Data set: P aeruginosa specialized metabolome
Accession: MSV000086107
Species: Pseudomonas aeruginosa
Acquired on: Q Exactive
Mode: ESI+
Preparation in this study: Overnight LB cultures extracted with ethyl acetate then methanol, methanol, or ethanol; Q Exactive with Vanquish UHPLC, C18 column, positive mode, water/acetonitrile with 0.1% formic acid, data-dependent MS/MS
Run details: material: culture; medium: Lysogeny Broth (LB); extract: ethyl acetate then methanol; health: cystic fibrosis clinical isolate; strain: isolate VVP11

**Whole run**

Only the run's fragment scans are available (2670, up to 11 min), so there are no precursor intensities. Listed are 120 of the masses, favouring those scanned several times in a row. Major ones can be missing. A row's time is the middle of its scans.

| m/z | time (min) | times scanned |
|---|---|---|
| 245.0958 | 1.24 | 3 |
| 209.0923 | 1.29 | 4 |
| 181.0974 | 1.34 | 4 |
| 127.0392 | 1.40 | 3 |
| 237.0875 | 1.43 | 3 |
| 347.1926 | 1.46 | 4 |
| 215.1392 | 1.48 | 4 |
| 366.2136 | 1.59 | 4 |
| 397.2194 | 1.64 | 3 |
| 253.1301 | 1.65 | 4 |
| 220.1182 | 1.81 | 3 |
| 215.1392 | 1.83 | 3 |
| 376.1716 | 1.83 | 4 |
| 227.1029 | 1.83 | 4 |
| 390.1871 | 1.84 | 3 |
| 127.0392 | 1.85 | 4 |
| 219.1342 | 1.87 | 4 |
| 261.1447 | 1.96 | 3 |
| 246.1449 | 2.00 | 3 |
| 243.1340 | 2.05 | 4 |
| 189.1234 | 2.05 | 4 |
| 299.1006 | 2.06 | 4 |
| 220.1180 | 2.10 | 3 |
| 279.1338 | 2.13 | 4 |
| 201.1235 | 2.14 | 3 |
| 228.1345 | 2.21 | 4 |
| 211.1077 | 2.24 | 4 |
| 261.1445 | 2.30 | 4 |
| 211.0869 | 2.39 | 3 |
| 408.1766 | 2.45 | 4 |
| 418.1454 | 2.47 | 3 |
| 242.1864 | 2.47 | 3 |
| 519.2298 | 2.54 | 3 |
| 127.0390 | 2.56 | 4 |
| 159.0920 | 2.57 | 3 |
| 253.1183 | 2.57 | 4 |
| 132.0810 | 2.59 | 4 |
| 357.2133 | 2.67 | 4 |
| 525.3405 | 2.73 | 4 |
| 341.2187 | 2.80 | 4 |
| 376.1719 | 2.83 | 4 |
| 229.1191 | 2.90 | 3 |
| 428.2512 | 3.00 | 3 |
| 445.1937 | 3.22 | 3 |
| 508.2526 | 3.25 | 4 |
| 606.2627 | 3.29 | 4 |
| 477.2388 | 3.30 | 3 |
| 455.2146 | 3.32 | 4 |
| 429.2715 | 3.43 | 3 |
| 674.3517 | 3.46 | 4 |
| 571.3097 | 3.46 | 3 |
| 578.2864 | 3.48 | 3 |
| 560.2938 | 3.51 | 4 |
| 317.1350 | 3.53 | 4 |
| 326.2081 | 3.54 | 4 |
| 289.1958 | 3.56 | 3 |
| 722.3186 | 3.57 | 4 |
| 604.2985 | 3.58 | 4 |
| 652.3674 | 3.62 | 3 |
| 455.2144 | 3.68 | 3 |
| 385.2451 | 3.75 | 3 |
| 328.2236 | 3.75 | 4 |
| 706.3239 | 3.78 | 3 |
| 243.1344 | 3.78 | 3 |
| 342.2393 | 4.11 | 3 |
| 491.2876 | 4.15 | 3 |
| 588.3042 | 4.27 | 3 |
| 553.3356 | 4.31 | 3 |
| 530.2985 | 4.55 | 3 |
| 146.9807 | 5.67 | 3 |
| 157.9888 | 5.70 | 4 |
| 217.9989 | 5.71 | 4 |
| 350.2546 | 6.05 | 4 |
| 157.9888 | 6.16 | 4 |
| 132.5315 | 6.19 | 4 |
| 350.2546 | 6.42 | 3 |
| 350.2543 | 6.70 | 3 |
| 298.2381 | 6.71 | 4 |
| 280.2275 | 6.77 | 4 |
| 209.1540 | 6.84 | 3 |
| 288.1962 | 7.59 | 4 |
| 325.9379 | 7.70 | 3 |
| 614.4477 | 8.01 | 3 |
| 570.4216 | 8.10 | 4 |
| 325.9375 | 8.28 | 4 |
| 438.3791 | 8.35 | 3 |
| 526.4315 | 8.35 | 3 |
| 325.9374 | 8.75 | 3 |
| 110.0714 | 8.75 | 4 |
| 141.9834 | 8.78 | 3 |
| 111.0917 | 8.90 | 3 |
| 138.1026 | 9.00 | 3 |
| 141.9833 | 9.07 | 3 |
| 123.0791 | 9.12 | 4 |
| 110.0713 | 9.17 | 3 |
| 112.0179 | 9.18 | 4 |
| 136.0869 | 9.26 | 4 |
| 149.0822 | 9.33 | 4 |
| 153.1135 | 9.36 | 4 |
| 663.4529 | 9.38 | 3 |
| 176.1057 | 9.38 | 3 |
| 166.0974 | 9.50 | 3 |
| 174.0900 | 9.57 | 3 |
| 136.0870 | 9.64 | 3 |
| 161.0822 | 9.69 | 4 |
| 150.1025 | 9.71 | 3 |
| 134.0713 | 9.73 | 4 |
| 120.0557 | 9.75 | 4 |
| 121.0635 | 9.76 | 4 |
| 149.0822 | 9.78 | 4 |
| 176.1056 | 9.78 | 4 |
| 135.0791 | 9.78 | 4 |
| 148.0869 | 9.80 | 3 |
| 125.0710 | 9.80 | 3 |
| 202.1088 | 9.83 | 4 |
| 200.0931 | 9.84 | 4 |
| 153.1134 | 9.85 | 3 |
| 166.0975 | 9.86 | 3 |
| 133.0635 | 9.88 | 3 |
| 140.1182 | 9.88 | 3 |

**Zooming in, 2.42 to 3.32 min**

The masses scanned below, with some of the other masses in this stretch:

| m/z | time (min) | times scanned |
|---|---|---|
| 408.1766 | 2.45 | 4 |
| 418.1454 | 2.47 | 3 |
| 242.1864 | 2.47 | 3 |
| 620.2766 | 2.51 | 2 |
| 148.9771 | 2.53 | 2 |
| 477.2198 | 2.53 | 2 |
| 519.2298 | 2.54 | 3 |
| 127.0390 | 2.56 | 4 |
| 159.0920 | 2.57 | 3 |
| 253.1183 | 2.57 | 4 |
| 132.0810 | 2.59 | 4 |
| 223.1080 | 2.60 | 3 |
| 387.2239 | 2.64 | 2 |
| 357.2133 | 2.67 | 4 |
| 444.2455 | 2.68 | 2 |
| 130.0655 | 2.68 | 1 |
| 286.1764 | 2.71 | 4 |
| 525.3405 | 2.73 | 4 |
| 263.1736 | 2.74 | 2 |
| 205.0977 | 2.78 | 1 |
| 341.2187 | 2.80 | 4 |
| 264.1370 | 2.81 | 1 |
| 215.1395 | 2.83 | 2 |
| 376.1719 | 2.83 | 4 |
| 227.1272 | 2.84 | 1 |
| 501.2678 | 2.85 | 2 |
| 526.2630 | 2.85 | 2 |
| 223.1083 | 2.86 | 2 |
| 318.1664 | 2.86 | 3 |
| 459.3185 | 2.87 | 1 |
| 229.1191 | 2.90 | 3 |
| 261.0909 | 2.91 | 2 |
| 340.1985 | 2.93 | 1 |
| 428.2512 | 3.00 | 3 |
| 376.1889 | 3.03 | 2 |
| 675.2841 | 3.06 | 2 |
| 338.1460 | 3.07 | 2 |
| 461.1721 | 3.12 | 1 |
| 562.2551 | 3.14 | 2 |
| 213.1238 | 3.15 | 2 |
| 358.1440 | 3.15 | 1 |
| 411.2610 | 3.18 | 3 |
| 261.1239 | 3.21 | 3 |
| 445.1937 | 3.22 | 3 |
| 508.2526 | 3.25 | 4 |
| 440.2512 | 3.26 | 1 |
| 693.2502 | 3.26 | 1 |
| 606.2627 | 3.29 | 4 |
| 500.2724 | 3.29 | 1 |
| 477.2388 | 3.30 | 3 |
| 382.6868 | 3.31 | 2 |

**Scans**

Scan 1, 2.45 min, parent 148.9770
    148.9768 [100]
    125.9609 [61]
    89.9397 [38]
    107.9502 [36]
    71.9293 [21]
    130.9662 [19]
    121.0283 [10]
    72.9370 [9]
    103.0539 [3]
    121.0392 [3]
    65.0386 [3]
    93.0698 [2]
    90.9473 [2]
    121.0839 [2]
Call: Reads as inorganic or metal-containing ion. Estimated probability 0.80.

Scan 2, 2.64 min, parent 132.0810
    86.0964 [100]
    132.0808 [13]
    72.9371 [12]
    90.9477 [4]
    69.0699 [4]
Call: Ion formula probably C9H10N+. Possibly formed in the source. Much of the strong signal is not assigned to this ion.

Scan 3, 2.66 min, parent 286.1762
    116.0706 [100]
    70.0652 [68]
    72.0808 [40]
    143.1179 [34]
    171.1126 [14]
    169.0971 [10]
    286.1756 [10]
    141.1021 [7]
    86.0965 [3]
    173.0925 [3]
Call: Peaks explained: 116.0706 C5H10NO2+, 70.0652 C4H8N+. Tentatively Ala-Val-Pro, CC(N)C(=O)NC(C(=O)N1CCCC1C(=O)O)C(C)C or a related isomer (C13H23N3O4, [M+H]+). Estimated probability 0.51.

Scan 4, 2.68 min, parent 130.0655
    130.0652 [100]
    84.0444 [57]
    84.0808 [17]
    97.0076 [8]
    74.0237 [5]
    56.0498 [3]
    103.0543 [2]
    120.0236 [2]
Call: Ion formula probably C9H8N+. Possibly formed in the source.

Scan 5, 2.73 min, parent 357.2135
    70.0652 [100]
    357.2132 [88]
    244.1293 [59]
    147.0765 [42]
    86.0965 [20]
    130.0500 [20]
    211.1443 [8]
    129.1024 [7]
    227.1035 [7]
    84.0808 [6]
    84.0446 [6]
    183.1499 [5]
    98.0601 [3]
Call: Fragment formulas: 244.1293 C10H18N3O4+, 147.0765 C5H11N2O3+, 70.0652 C4H8N+. C16H29N4O5+; most likely C16H28N4O5 as [M+H]+. No structure assigned. Estimated probability 1.00.
Structure candidates for C16H28N4O5 [M+H]+, most likely first:
Leu-Pro-Gln, CC(C)CC(N)C(=O)N1CCCC1C(=O)NC(CCC(N)=O)C(=O)O, p=0.24
Ile-Pro-Gln, CCC(C)C(N)C(=O)N1CCCC1C(=O)NC(CCC(N)=O)C(=O)O, p=0.15
not listed, p=0.61

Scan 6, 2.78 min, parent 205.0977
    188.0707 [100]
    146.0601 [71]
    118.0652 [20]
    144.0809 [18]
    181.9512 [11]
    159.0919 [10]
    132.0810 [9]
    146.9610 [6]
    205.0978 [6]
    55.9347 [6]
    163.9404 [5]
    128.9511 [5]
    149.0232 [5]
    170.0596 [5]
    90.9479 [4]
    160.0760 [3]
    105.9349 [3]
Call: Losses from the precursor: NH3 to 188.0707, CH2O2 to 159.0919. Peaks explained: 188.0707 C11H10NO2+, 146.0601 C9H8NO+, 144.0809 C10H10N+, 118.0652 C8H8N+. C11H13N2O2+; most likely C11H12N2O2 as [M+H]+. No structure assigned. Estimated probability 0.99. Likely class: Indoles and derivatives.

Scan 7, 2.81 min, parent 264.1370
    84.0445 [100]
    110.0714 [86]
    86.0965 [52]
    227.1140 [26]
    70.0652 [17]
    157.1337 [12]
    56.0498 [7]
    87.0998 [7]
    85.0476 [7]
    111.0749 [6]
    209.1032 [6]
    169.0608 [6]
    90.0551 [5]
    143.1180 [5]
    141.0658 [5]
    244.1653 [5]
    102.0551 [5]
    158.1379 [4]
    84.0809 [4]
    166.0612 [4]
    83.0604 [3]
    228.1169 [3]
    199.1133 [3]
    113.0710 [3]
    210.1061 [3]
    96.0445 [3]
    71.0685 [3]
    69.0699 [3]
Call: By mass alone: 157.1337 C8H17N2O+, 86.0965 C5H12N+, 84.0445 C4H6NO+, 70.0652 C4H8N+, 56.0498 C3H6N+. Often a marker: 86.0965 (leucine or isoleucine immonium), 84.0445 (glutamate or glutamine fragment), 70.0652 (proline immonium); isomers are possible.

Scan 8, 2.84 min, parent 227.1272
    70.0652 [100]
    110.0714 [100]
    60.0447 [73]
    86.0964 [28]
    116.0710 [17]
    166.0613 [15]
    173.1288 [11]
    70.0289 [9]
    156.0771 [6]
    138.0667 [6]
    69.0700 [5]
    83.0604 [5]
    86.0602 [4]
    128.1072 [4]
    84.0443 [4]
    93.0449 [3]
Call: By mass alone: 173.1288 C8H17N2O2+, 110.0714 C5H8N3+, 86.0964 C5H12N+, 70.0652 C4H8N+, 60.0447 C2H6NO+. Often a marker: 110.0714 (histidine immonium), 86.0964 (leucine or isoleucine immonium), 70.0652 (proline immonium); isomers are possible.

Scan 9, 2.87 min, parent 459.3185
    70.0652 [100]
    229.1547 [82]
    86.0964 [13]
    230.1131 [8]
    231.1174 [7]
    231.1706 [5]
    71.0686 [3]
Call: Ion formula probably C22H43N4O6+. This spectrum alone may not be enough to confirm it. Estimated probability 0.75.

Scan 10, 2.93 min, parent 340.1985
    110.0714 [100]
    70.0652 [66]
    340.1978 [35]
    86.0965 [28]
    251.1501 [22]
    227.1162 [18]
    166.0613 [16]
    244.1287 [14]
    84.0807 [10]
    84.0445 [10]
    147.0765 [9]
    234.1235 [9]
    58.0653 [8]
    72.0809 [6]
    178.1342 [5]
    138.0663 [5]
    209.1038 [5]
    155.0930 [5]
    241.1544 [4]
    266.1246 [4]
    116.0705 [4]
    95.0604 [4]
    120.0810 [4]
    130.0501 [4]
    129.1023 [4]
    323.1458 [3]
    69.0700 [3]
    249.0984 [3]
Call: Assigned ions: 110.0714 C5H8N3+, 86.0965 C5H12N+, 70.0652 C4H8N+. Tentatively CC(C)CC(N)C(=O)NC(Cc1cnc[nH]1)C(=O)NC(C)C(=O)O or a related isomer (C15H25N5O4, [M+H]+). Estimated probability 0.50.

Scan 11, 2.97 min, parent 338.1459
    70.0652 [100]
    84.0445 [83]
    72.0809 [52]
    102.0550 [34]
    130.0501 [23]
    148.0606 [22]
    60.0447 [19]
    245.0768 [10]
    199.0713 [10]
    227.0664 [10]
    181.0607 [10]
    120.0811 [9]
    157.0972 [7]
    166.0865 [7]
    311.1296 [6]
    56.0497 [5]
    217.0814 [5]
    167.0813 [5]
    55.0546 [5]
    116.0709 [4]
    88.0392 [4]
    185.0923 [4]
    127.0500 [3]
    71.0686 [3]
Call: Tentative formulas, best first: C14H20N5O5+, score 0.83. Top candidate: [M+H]+ of C14H19N5O5. Under C14H20N5O5+: assigned ions: 148.0606 C5H10NO4+, 130.0501 C5H8NO3+, 102.0550 C4H8NO2+, 84.0445 C4H6NO+, 72.0809 C4H10N+, 70.0652 C4H8N+.

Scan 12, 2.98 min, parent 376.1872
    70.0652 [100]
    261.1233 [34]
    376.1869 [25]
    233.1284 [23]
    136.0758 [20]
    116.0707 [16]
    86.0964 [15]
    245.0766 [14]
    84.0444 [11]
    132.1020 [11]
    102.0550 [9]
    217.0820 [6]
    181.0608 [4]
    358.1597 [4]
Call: Fragment formulas: 261.1233 C14H17N2O3+, 233.1284 C13H17N2O2+, 70.0652 C4H8N+. Tentatively Pro-Tyr-Pro, O=C(NC(Cc1ccc(O)cc1)C(=O)N1CCCC1C(=O)O)C1CCCN1 or a related isomer (C19H25N3O5, [M+H]+). Estimated probability 0.67.

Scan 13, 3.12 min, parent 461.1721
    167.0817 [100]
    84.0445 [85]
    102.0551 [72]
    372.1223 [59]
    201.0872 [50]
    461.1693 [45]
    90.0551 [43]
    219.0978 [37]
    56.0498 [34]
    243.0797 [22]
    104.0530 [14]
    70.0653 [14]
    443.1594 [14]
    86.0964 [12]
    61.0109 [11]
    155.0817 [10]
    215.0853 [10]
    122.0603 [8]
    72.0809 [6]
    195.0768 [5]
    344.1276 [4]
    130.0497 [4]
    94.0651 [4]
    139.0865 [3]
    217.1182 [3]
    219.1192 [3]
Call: Assigned ions: 372.1223 C15H22N3O6S+, 167.0817 C8H11N2O2+, 102.0551 C4H8NO2+, 84.0445 C4H6NO+. C18H29N4O8S+; most likely C18H28N4O8S as [M+H]+. No structure assigned. Estimated probability 0.86.
Structure candidates for C18H28N4O8S [M+H]+, most likely first:
CSCCC(NC(=O)C1CCC(=O)N1)C(=O)NC(CCC(=O)O)C(=O)NC(C)C(=O)O (in silico), p=0.13
not listed, p=0.87

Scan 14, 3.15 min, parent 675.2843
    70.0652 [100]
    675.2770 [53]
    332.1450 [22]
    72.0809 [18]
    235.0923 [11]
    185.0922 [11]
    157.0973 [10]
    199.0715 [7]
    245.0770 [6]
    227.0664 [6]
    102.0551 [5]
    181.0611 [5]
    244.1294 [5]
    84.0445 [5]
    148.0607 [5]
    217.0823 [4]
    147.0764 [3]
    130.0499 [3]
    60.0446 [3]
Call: By mass alone: 157.0973 C7H13N2O2+, 102.0551 C4H8NO2+, 72.0809 C4H10N+, 70.0652 C4H8N+. Often a marker: 70.0652 (proline immonium); isomers are possible. Tentative formulas, best first: C26H47N2O18+, score 0.20.

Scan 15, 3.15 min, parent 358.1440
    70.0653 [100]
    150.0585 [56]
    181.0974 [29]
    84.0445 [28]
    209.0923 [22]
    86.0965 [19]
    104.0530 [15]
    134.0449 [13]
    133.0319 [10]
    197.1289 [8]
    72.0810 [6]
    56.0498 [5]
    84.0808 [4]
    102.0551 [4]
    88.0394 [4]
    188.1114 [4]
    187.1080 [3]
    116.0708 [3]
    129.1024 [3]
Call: Fragment formulas: 181.0974 C9H13N2O2+, 150.0585 C5H12NO2S+, 84.0445 C4H6NO+, 70.0653 C4H8N+. C15H24N3O5S+; most likely C15H23N3O5S as [M+H]+. No structure assigned. Estimated probability 0.89.
Structure candidates, most likely first:
Glu-Pro-Met, CSCCC(NC(=O)C1CCCN1C(=O)C(N)CCC(=O)O)C(=O)O as [M+H-H2O]+, p=0.12
CSCCC(NC(=O)C1CCCN1C(=O)C1CCC(=O)N1)C(=O)O as [M+H]+ (in silico), p=0.12
not listed, p=0.76

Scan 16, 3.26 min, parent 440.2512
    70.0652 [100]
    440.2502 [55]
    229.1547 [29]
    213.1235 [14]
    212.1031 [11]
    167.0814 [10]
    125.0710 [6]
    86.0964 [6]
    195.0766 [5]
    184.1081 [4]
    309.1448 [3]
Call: C20H34N5O6+; most likely C20H33N5O6 as [M+H]+. No structure assigned. This scan alone may not settle the call. Estimated probability 0.91.
Structure candidates for C20H33N5O6 [M+H]+, most likely first:
CCC(C)C(NC(=O)C(N)CC(N)=O)C(=O)N1CCCC1C(=O)N1CCCC1C(=O)O (in silico), p=0.13
not listed, p=0.87

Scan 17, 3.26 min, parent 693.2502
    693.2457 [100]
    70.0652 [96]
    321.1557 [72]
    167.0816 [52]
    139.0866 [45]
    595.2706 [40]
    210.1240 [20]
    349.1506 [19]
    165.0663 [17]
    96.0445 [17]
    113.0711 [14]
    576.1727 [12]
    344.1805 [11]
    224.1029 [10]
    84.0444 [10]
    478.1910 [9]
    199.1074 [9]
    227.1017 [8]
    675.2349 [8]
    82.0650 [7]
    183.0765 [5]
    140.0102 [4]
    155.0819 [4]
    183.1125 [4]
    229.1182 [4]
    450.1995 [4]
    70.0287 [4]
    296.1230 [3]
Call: Losses from the precursor: H3PO4 to 595.2706. Ion formula probably C26H42N6O14P+. Estimated probability 0.56.

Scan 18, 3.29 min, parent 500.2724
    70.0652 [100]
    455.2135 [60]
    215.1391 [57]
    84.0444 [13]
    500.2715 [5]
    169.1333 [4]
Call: Losses from the precursor: C2H7N to 455.2135. Ion formula probably C22H38N5O8+. This ion alone may not settle the call. Estimated probability 0.54.

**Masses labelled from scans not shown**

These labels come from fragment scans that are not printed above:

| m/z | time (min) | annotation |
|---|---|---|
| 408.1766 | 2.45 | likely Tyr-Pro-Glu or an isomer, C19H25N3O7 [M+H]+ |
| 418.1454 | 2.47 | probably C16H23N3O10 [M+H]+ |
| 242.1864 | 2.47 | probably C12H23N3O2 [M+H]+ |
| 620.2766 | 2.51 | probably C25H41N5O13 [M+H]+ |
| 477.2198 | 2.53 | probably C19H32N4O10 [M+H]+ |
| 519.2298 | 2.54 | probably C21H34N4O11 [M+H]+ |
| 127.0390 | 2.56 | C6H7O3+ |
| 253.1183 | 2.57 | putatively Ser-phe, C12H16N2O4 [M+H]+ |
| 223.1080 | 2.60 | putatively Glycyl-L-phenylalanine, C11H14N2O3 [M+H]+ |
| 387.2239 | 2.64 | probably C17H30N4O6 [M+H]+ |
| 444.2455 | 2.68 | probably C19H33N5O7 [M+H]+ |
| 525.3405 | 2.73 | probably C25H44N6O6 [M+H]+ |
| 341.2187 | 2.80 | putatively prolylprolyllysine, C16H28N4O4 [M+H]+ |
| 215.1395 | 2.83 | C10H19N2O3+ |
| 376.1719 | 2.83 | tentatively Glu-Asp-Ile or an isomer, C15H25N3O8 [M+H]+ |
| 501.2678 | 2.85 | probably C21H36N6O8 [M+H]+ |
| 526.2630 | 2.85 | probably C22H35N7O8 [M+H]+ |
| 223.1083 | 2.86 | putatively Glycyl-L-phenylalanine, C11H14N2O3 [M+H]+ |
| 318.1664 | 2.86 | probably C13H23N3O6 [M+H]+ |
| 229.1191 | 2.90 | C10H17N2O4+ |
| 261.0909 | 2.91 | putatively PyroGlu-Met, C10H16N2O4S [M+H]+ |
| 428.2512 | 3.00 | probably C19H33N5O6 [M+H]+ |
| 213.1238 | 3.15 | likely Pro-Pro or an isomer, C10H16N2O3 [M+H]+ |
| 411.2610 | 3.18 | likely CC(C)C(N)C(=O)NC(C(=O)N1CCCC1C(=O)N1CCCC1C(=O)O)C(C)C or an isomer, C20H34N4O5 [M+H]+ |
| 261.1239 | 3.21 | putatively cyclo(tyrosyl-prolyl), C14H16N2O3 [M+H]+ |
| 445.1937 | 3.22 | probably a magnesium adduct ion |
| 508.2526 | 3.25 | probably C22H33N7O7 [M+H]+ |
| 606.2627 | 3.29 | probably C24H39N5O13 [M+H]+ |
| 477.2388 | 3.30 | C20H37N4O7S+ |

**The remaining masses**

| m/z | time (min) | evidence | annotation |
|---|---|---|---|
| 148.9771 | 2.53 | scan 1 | probably an inorganic or metal-containing ion |
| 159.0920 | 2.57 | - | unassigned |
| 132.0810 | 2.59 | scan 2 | tentatively C9H10N+ (the spectrum may be mixed) |
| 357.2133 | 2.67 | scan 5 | probably C16H28N4O5 [M+H]+ |
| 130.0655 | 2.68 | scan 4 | tentatively C9H8N+ |
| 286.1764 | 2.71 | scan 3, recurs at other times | tentatively Ala-Val-Pro or an isomer, C13H23N3O4 [M+H]+ (perhaps background, or a peak's tail) |
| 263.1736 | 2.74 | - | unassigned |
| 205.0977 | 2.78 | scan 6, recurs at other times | probably C11H12N2O2 [M+H]+ (perhaps background, or a peak's tail) |
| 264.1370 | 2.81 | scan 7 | unassigned |
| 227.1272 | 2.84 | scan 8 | unassigned |
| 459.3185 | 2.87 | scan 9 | tentatively C22H43N4O6+ |
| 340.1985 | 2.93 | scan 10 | tentatively CC(C)CC(N)C(=O)NC(Cc1cnc[nH]1)C(=O)NC(C)C(=O)O or an isomer, C15H25N5O4 [M+H]+ |
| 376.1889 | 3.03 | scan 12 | tentatively Pro-Tyr-Pro or an isomer, C19H25N3O5 [M+H]+ |
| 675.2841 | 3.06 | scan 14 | unassigned |
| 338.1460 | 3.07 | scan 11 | unassigned |
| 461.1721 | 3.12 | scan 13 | probably C18H28N4O8S [M+H]+ |
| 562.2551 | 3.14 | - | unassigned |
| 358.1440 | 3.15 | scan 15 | probably C15H23N3O5S [M+H]+ |
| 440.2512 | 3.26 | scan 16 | probably C20H33N5O6 [M+H]+ |
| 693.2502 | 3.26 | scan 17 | tentatively C26H42N6O14P+ |
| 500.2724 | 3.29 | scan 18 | tentatively C22H38N5O8+ |
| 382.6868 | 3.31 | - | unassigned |